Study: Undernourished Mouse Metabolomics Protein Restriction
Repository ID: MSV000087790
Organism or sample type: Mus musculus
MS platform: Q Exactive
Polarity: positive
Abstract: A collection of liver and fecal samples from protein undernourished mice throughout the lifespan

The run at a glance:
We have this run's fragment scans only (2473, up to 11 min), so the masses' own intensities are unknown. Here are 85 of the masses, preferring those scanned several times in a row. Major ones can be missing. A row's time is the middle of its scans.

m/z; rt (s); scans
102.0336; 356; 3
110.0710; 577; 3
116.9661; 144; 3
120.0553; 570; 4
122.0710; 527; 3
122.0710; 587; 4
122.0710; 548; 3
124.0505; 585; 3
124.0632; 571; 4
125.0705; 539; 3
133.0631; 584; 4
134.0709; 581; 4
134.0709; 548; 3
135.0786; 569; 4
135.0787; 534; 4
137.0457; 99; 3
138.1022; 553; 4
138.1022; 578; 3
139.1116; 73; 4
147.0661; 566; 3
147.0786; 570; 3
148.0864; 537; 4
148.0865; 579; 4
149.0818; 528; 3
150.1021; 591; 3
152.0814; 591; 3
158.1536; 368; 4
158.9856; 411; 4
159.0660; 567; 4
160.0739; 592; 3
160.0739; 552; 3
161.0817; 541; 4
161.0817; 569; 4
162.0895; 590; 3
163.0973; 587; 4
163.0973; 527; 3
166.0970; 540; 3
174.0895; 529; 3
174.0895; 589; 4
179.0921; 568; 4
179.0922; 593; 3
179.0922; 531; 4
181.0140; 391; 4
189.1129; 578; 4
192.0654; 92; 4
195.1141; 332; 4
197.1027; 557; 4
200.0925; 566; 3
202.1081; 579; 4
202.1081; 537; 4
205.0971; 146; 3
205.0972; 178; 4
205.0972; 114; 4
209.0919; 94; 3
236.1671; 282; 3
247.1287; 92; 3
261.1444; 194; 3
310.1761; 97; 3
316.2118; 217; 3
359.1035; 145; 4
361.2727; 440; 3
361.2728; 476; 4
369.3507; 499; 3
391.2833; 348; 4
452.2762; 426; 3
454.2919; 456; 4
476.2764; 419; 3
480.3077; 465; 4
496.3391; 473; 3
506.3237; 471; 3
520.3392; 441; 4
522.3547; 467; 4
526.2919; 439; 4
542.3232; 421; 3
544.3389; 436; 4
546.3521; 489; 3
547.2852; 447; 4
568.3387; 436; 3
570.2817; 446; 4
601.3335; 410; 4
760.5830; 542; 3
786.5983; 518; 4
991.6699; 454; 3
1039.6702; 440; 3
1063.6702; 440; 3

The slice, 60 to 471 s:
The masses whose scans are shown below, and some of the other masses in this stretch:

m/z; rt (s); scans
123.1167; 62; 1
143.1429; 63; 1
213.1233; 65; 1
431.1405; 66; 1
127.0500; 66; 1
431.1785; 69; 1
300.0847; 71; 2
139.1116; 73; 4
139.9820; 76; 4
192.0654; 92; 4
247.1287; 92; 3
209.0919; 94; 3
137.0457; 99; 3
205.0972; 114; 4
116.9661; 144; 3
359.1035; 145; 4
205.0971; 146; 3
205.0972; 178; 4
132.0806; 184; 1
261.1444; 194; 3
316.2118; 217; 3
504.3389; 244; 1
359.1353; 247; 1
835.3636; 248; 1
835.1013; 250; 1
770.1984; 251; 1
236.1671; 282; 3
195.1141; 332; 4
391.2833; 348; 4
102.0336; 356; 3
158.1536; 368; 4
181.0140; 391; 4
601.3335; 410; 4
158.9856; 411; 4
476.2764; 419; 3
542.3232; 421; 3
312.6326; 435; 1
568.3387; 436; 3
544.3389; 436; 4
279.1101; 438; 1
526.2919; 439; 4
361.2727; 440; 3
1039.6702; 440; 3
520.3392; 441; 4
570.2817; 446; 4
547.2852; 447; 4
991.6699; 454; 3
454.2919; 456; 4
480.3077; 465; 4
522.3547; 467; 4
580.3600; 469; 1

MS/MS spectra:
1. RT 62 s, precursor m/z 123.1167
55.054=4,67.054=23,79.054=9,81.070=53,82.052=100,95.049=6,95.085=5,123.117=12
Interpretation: Composition C9H15+; not identified further. Some main peaks are unassigned, so the spectrum may be mixed.

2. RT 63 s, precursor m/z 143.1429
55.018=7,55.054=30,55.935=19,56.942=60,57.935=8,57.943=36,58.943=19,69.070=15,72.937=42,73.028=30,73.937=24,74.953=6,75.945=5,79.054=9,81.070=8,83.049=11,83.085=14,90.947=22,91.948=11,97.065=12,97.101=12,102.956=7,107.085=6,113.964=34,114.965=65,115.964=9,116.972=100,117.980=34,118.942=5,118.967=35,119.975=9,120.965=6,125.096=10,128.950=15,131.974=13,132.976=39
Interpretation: Likely formula C9H18O ([M+H]+, ion C9H19O+). Some main peaks are unassigned, so the spectrum may be mixed.

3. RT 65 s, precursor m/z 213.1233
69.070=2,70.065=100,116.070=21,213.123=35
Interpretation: Tentatively Pro-Pro, O=C(O)C1CCCN1C(=O)C1CCCN1 or a related isomer (C10H16N2O3, [M+H]+). Likely class: Carboxylic acids and derivatives.
Assigned peaks: 213.123 = precursor; 116.070 = C5H10NO2+ (loss of C5H7NO); 70.065 = C4H8N+

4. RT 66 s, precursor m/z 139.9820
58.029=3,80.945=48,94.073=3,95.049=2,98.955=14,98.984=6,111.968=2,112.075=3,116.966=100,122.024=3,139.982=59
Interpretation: Likely inorganic or metal-containing ion.

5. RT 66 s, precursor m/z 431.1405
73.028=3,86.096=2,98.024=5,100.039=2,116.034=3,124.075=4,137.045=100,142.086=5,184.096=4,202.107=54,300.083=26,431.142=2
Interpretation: Ranked ion formulas (unconfirmed): C16H23N4O10+ 0.57. If right, neutral C16H22N4O10, [M+H]+. If C16H23N4O10+: fragment formulas: 202.107 C9H16NO4+, 184.096 C9H14NO3+, 142.086 C7H12NO2+, 137.045 C5H5N4O+, 124.075 C7H10NO+, 98.024 C4H4NO2+. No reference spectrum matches.

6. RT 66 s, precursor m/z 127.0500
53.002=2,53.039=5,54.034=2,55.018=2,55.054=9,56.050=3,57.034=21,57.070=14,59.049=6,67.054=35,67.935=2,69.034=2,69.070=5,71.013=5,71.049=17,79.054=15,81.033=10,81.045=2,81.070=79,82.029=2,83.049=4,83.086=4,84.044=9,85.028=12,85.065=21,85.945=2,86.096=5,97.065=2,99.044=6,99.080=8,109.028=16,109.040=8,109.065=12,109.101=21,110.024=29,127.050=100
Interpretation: Likely formula C5H6N2O2 ([M+H]+, ion C5H7N2O2+).

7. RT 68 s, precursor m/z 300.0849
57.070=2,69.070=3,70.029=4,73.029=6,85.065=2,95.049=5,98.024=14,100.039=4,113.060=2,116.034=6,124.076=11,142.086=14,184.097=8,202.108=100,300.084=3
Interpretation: Likely Phosphopantothenic acid, CC(C)(COP(=O)(O)O)C(O)C(=O)NCCC(=O)O (C9H18NO8P, [M+H]+). Likely class: Carboxylic acids and derivatives.
Chance of each structure for C9H18NO8P [M+H]+: Phosphopantothenic acid, CC(C)(COP(=O)(O)O)C(O)C(=O)NCCC(=O)O (82%); none of these (18%)
Assigned peaks: 300.084 = precursor; 202.108 = C9H16NO4+ (piece *CC(C)(C)C(O)C(=O)NCCC(=O)O); 142.086 = C7H12NO2+; 124.076 = C7H10NO+; 116.034 = C4H6NO3+ (piece *C(=O)NCCC(=O)O); 100.039 = C4H6NO2+; 98.024 = C4H4NO2+; 95.049 = C6H7O+; 73.029 = C3H5O2+; 70.029 = C3H4NO+

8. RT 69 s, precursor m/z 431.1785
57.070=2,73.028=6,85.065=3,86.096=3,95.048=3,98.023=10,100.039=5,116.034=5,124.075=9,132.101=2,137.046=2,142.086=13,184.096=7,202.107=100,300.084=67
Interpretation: Fragments with one fitting formula: 142.086 C7H12NO2+, 124.075 C7H10NO+, 98.023 C4H4NO2+, 73.028 C3H5O2+. Ranked ion formulas (unconfirmed): C20H28N2NaO7+ 0.17. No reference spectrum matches.

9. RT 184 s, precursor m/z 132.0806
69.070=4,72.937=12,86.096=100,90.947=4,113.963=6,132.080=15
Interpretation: Best ion formula, uncertain: C9H10N+. Some main peaks are unassigned, so the spectrum may be mixed.

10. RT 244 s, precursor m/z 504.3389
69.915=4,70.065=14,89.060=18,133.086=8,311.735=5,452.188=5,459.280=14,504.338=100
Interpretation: Best ion formula, uncertain: C22H50NO11+. This scan alone may not settle the call.
Assigned peaks: 504.338 = precursor; 133.086 = C6H13O3+; 89.060 = C4H9O2+

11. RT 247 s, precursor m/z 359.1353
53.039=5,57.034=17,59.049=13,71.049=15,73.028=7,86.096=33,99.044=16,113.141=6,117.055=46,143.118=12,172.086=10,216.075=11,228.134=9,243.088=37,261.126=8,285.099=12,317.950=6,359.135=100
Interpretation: Likely formula C17H18N4O5 ([M+H]+, ion C17H19N4O5+).
Chance of each structure: CC(=O)C(O)C(O)Cn1c2nc(=O)[nH]c(=O)c-2nc2cc(C)c(C)cc21 as [M+H]+ (16%); Cc1cc2nc3c(=O)[nH]c(=O)nc-3n(CC3OCC(O)C3O)c2cc1C as [M+H]+ (15%); Riboflavin, Cc1cc2nc3c(=O)[nH]c(=O)nc-3n(CC(O)C(O)C(O)CO)c2cc1C as [M+H-H2O]+ (5%); Cc1cc2nc3c(=O)[nH]c(=O)nc-3n(CC(O)C3COCO3)c2cc1C as [M+H]+ (4%); none of these (60%)
Assigned peaks: 359.135 = precursor; 285.099 = C16H15NO4+•; 216.075 = C11H10N3O2+; 172.086 = C10H10N3+; 117.055 = C5H9O3+; 99.044 = C5H7O2+; 86.096 = C5H12N+; 73.028 = C3H5O2+; 71.049 = C4H7O+; 59.049 = C3H7O+; 57.034 = C3H5O+; 53.039 = C4H5+

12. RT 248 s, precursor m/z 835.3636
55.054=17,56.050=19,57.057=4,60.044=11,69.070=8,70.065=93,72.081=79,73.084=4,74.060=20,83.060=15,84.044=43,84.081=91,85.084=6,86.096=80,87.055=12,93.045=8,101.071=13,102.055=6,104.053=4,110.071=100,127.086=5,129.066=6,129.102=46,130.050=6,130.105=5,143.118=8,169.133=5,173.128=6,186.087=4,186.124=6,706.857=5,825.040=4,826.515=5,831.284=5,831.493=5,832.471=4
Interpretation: Fragments with one fitting formula: 173.128 C8H17N2O2+, 143.118 C7H15N2O+, 130.050 C5H8NO3+, 129.102 C6H13N2O+, 129.066 C5H9N2O2+, 102.055 C4H8NO2+, 101.071 C4H9N2O+, 93.045 C5H5N2+, 87.055 C3H7N2O+, 86.096 C5H12N+, 84.081 C5H10N+, 84.044 C4H6NO+, 83.060 C4H7N2+, 74.060 C3H8NO+, 72.081 C4H10N+, 70.065 C4H8N+, 69.070 C5H9+, 60.044 C2H6NO+, 56.050 C3H6N+, 55.054 C4H7+. Formula: undetermined. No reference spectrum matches.

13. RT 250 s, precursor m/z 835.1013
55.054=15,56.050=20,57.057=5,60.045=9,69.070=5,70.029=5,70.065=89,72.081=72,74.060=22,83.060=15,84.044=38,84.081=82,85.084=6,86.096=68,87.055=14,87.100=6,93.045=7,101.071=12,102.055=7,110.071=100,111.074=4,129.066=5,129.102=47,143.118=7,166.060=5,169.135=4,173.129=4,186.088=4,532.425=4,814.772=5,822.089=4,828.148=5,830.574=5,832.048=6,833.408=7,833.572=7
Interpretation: Fragments with one fitting formula: 129.102 C6H13N2O+, 110.071 C5H8N3+, 102.055 C4H8NO2+, 101.071 C4H9N2O+, 93.045 C5H5N2+, 87.055 C3H7N2O+, 86.096 C5H12N+, 84.081 C5H10N+, 84.044 C4H6NO+, 83.060 C4H7N2+, 74.060 C3H8NO+, 72.081 C4H10N+, 70.065 C4H8N+, 69.070 C5H9+, 60.045 C2H6NO+, 56.050 C3H6N+, 55.054 C4H7+. Formula: undetermined. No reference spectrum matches.

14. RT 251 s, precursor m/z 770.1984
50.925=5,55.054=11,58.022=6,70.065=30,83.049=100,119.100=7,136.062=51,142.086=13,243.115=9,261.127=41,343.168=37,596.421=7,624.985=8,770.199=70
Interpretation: Fragments with one fitting formula: 142.086 C7H12NO2+, 83.049 C5H7O+, 70.065 C4H8N+, 55.054 C4H7+. Formula: undetermined. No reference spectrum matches.

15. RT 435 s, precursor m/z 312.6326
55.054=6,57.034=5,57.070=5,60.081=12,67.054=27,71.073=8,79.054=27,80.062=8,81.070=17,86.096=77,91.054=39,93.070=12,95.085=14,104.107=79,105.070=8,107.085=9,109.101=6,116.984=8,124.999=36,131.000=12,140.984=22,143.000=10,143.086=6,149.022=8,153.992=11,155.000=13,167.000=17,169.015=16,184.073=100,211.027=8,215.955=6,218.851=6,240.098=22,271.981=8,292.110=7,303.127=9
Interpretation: Fragments with one fitting formula: 109.101 C8H13+, 107.085 C8H11+, 105.070 C8H9+, 104.107 C5H14NO+, 95.085 C7H11+, 93.070 C7H9+, 91.054 C7H7+, 86.096 C5H12N+, 81.070 C6H9+, 79.054 C6H7+, 67.054 C5H7+, 60.081 C3H10N+, 57.070 C4H9+, 55.054 C4H7+. Formula: undetermined. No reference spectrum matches.

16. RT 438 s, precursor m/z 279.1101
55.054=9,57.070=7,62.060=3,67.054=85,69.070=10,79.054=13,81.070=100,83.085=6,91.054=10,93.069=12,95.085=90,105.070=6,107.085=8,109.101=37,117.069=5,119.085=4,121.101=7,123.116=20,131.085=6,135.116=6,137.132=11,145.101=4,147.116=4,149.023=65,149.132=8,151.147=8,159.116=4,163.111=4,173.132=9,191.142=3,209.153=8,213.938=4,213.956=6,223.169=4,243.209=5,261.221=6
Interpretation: Fragments with one fitting formula: 131.085 C10H11+, 123.116 C9H15+, 121.101 C9H13+, 109.101 C8H13+, 107.085 C8H11+, 105.070 C8H9+, 95.085 C7H11+, 93.069 C7H9+, 91.054 C7H7+, 83.085 C6H11+, 81.070 C6H9+, 79.054 C6H7+, 69.070 C5H9+, 67.054 C5H7+, 57.070 C4H9+, 55.054 C4H7+. Formula: undetermined. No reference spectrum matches.

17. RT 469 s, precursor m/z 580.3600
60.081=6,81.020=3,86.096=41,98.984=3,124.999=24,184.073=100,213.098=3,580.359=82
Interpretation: Likely formula C28H54NO9P ([M+H]+, ion C28H55NO9P+). Likely class: Glycerophospholipids.
Assigned peaks: 580.359 = precursor; 184.073 = C5H15NO4P+; 124.999 = C2H6O4P+; 86.096 = C5H12N+; 60.081 = C3H10N+

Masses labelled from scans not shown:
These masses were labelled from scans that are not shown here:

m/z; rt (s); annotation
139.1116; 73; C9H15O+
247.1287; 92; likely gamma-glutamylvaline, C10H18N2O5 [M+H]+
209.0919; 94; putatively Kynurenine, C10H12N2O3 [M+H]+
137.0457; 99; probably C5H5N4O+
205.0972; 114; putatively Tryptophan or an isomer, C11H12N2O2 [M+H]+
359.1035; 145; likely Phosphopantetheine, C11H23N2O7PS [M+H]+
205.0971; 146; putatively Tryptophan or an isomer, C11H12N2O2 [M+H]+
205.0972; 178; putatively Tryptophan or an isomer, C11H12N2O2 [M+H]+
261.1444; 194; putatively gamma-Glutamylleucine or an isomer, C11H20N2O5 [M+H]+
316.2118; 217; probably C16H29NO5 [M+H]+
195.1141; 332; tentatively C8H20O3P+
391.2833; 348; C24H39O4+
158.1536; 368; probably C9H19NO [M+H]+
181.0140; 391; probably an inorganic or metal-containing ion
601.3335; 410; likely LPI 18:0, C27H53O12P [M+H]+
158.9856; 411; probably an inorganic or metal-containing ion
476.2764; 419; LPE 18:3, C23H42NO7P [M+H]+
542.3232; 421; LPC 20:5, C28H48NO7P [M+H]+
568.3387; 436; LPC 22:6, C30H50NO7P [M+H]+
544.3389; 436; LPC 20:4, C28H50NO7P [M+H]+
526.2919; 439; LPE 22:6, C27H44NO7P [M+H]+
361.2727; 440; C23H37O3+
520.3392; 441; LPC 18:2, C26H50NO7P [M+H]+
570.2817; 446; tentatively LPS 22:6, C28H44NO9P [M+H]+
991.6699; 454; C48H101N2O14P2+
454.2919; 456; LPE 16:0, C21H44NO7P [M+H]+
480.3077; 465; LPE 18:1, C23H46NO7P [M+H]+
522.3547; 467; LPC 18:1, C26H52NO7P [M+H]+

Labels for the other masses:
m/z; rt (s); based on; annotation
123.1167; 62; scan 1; probably C9H15+ (the spectrum may be mixed)
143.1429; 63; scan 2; probably C9H18O [M+H]+ (the spectrum may be mixed)
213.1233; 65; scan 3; tentatively Pro-Pro or an isomer, C10H16N2O3 [M+H]+
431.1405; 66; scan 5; no label
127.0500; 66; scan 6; probably C5H6N2O2 [M+H]+
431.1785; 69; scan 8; no label
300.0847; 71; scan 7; likely Phosphopantothenic acid, C9H18NO8P [M+H]+
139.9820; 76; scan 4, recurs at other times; probably an inorganic or metal-containing ion (perhaps background, or a peak's tail)
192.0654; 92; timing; probably [M+H-NH3]+ of the molecule that gives 209.0919 (putatively Kynurenine)
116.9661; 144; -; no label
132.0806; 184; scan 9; tentatively C9H10N+ (the spectrum may be mixed)
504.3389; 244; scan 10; tentatively C22H50NO11+
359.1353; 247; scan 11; probably C17H18N4O5 [M+H]+
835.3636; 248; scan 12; no label
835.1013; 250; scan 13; no label
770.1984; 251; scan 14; no label
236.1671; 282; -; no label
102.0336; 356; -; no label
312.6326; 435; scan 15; no label
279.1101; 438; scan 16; no label
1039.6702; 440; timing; probably [2M+H]+ of the molecule that gives 520.3392 (LPC 18:2)
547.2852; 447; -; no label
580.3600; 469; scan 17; probably C28H54NO9P [M+H]+

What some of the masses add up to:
- At 94 s, 2 masses probably come from one molecule, putatively Kynurenine (C10H12N2O3): 209.0919 [M+H]+ and 192.0654 [M+H-NH3]+.
- At 441 s, 2 masses probably come from one molecule, LPC 18:2 (C26H50NO7P): 520.3392 [M+H]+ and 1039.6702 [2M+H]+.